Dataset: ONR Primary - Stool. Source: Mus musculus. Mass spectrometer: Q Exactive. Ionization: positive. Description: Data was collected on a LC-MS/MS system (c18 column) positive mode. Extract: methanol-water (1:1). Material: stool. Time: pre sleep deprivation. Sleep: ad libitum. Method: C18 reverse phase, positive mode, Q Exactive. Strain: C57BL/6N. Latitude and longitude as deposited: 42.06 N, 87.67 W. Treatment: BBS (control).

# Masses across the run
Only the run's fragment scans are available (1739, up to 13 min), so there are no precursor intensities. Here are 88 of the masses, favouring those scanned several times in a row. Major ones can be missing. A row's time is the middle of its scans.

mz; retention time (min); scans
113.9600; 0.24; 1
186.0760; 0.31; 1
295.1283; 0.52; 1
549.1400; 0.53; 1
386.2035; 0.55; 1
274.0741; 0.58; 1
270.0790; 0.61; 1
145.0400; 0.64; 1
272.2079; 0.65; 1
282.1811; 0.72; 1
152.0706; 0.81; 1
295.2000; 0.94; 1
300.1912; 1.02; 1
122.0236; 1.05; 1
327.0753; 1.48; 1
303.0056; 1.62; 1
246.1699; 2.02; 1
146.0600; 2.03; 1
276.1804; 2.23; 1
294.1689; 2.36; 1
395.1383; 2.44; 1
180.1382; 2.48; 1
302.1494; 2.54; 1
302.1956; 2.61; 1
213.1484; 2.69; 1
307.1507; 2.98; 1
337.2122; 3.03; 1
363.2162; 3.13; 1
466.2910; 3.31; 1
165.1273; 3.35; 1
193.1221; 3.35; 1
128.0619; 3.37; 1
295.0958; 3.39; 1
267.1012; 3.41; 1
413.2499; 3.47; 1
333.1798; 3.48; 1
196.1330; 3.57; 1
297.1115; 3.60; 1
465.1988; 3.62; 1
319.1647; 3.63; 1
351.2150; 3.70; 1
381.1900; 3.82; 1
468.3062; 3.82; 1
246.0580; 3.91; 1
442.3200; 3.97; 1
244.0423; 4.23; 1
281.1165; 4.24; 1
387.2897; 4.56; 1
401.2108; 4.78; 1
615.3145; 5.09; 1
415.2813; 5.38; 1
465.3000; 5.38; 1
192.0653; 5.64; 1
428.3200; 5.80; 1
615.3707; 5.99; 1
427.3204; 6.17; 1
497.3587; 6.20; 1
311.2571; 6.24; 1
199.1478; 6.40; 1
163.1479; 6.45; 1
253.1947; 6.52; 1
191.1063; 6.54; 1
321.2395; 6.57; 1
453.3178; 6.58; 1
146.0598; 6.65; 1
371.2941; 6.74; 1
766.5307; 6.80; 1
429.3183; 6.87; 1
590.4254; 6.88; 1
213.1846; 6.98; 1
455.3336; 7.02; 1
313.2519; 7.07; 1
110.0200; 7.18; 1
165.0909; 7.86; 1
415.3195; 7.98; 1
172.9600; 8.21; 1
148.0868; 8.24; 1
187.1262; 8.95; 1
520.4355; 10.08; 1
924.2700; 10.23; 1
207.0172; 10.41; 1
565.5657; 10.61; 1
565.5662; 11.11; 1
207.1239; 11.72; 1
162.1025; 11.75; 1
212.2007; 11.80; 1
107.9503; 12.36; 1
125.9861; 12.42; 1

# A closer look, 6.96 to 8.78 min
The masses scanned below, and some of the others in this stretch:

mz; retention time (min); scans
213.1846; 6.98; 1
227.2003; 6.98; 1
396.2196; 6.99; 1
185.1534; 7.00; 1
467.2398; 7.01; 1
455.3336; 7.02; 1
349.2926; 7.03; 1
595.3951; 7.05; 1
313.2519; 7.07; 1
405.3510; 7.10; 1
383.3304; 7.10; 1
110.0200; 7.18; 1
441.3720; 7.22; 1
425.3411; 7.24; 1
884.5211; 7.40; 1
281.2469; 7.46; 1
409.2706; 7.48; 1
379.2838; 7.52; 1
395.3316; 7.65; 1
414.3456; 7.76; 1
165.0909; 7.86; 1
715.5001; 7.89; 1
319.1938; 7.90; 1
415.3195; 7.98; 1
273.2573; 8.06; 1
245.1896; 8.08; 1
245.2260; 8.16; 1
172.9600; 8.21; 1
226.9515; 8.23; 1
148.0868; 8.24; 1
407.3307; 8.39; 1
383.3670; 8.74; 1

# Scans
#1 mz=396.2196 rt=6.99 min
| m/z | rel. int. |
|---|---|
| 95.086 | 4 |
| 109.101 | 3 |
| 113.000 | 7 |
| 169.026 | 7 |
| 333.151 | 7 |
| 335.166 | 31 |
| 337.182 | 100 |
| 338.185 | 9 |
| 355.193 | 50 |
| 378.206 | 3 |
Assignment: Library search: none. Tentative formulas, best first: C21H34NO4S+, score 0.77. Top candidate: [M+H]+ of C21H33NO4S. Assuming C21H34NO4S+: fragment formulas: 355.193 C19H31O4S+, 337.182 C19H29O3S+, 335.166 C19H27O3S+, 333.151 C19H25O3S+.

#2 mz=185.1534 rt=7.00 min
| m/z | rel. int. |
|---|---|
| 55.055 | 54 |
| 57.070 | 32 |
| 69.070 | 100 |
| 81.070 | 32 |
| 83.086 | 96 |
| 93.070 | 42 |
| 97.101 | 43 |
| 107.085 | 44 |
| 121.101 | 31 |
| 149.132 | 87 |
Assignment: Likely delta-Undecalactone, CCCCCCC1CCCC(=O)O1 or a close isomer (C11H20O2, [M+H]+).
Peak assignments: m/z 55.055 C4H7+; m/z 57.070 C4H9+; m/z 69.070 C5H9+; m/z 81.070 C6H9+; m/z 83.086 C6H11+; m/z 93.070 C7H9+; m/z 97.101 C7H13+; m/z 107.085 C8H11+; m/z 121.101 C9H13+; m/z 149.132 C11H17+
Structure candidates, most likely first: delta-Undecalactone, CCCCCCC1CCCC(=O)O1 as [M+H]+ 31%; 11-hydroxyundecanoic acid, O=C(O)CCCCCCCCCCO as [M+H-H2O]+ 6%; CCCCCCC1(C)CCC(=O)O1 as [M+H]+ 4%; none of these 59%

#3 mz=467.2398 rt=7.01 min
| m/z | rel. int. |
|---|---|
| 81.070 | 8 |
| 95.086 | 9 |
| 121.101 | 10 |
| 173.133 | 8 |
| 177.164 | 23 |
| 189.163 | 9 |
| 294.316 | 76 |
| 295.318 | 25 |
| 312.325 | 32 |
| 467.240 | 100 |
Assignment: The ion is C26H36NaO6+. Another ion of the same compound would help confirm this.

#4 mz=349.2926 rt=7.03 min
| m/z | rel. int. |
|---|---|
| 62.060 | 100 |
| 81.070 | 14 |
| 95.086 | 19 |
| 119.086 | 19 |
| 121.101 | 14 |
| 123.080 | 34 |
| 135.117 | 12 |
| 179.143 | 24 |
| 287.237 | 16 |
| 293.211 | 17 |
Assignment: The ion is C22H38NO2+. The selected precursor is its M+1 isotope peak.

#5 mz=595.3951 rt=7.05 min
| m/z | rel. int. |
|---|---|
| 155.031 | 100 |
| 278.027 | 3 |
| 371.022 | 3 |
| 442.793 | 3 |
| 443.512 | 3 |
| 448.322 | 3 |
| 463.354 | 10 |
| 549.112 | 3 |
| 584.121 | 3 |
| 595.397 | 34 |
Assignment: Best ion formula, uncertain: C35H56NaO6+.
Peak assignments: m/z 155.031 C5H8NaO4+; m/z 463.354 C30H48NaO2+; m/z 595.397 C35H56NaO6+ (precursor)
Structure candidates for C35H56O6 [M+Na]+, most likely first: CC1(C)CCC2(C(=O)O)CCC3(C)C(CCC4C5(C)CCC(OC(=O)CCCC(=O)O)C(C)(C)C5CCC43C)C2C1 12%; CC(C)C1CCC2(C(=O)O)CCC3(C)C(CCC4C5(C)CCC(OC(=O)CCCC(=O)O)C(C)(C)C5CCC43C)C12 5%; none of these 83%

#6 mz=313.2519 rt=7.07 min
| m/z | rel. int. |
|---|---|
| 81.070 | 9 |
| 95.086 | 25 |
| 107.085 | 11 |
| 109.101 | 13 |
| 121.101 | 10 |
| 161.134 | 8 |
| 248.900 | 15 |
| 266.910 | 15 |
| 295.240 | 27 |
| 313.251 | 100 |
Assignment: The ion is C22H33O+.
Peak assignments: m/z 81.070 C6H9+; m/z 95.086 C7H11+; m/z 107.085 C8H11+; m/z 109.101 C8H13+; m/z 121.101 C9H13+; m/z 313.251 C22H33O+ (precursor)
Structure candidates, most likely first: CC(=O)C1=CCC2C3CC=C4CC(C)CCC4(C)C3CCC12C as [M+H]+ 13%; CC12CCCCC1=CCC1C2CCC2(C)C1CCC21CCC1=O as [M+H]+ 10%; CC(C=O)C1CCC2C3CC=C4CC(O)CCC4(C)C3CCC12C as [M+H-H2O]+ 7%; none of these 70%

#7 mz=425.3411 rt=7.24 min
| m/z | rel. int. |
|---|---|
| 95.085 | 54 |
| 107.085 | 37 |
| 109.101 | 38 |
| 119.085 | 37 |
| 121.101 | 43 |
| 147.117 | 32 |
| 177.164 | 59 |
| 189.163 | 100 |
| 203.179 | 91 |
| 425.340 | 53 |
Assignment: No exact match. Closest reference: 3-Hydroxy-11-ursen-28,13-olide, CC1CCC23CCC4(C)C5(C)CCC6C(C)(C)C(O)CCC6(C)C5C=CC4(OC2=O)C3C1C ([M+H-H2O]+ 437.3414), shifted by -12.0000 (-C). 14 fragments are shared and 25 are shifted. That gives C29H45O2+. The formula is firmer than the structure.
Peak assignments: m/z 95.085 C7H11+; m/z 107.085 C8H11+; m/z 109.101 C8H13+; m/z 119.085 C9H11+; m/z 121.101 C9H13+; m/z 147.117 C11H15+; m/z 177.164 C13H21+; m/z 189.163 C14H21+; m/z 203.179 C15H23+; m/z 425.340 C29H45O2+ (precursor)

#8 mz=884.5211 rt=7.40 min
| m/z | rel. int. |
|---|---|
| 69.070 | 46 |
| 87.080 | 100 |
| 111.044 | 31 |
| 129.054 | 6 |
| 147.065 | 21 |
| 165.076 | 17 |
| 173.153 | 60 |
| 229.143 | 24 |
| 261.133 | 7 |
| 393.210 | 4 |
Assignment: C42H78NO18+; most likely C42H74O18 as [M+NH4]+. No structure assigned. Class: Peptidomimetics.
Peak assignments: m/z 69.070 C5H9+; m/z 87.080 C5H11O+; m/z 111.044 C6H7O2+; m/z 129.054 C6H9O3+; m/z 147.065 C6H11O4+; m/z 165.076 C6H13O5+; m/z 173.153 C10H21O2+; m/z 229.143 C12H21O4+; m/z 261.133 C12H21O6+; m/z 393.210 C18H33O9+
Structure candidates for C42H74O18 [M+NH4]+, most likely first: CCC(C)C(O)C(=O)OC(C(=O)OC(C(=O)OCC(O)C(O)C(O)C(O)COC(=O)C(OC(=O)C(OC(=O)C(O)C(C)CC)C(C)CC)C(C)CC)C(C)CC)C(C)CC 23%; CCC(C)C(O)C(=O)OC(C(=O)OC(C(=O)OC(C(=O)OC(C(=O)OC(C(=O)OCC(O)C(O)C(O)C(O)CO)C(C)CC)C(C)CC)C(C)CC)C(C)CC)C(C)CC (in silico) 8%; none of these 69%

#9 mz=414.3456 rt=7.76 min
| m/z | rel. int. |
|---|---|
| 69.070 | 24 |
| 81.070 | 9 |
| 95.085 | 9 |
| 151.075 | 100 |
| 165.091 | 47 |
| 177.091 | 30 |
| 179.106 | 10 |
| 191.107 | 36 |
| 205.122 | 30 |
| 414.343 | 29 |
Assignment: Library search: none. No confident formula. Low-mass fragments fit 95.085 C7H11+, 81.070 C6H9+, 69.070 C5H9+.

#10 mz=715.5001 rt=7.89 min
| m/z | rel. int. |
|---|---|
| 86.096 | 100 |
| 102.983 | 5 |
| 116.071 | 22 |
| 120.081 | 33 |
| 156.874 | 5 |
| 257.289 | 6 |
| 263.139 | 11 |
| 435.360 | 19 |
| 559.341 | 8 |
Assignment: C40H67N4O7+; most likely C40H66N4O7 as [M+H]+. No structure assigned. Class: Polypeptides.
Peak assignments: m/z 86.096 C5H12N+; m/z 116.071 C5H10NO2+; m/z 120.081 C8H10N+; m/z 263.139 C14H19N2O3+; m/z 435.360 C26H47N2O3+

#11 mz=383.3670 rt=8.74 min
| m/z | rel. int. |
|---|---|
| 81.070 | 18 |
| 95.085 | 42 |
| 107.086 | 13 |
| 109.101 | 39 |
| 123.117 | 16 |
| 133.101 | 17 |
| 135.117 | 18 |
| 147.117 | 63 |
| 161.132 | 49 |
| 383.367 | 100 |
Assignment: The ion is C28H47+. Class: Steroids and steroid derivatives.
Peak assignments: m/z 81.070 C6H9+; m/z 95.085 C7H11+; m/z 107.086 C8H11+; m/z 109.101 C8H13+; m/z 123.117 C9H15+; m/z 133.101 C10H13+; m/z 135.117 C10H15+; m/z 147.117 C11H15+; m/z 161.132 C12H17+; m/z 383.367 C28H47+ (precursor)

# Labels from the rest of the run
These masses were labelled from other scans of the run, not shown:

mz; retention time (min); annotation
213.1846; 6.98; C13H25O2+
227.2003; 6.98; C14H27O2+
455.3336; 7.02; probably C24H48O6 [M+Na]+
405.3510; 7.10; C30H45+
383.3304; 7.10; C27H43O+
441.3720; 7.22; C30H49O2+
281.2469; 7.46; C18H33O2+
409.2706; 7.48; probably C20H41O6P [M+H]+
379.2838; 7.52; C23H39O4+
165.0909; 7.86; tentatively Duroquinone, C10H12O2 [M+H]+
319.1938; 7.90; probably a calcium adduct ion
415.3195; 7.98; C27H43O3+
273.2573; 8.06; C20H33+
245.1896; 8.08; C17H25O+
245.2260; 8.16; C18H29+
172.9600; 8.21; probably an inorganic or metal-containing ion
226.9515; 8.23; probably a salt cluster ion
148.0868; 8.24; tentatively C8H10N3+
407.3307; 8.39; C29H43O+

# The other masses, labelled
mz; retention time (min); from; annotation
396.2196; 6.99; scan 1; unknown
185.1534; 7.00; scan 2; likely delta-Undecalactone or an isomer, C11H20O2 [M+H]+
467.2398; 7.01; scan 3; probably C26H36NaO6+
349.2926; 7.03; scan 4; perhaps an isotope peak of C22H38NO2+
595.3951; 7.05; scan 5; tentatively C35H56NaO6+
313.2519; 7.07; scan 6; C22H33O+
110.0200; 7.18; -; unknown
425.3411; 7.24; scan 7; C29H45O2+
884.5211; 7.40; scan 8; probably C42H74O18 [M+NH4]+
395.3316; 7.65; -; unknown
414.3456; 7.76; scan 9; unknown
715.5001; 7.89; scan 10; probably C40H66N4O7 [M+H]+
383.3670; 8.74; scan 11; C28H47+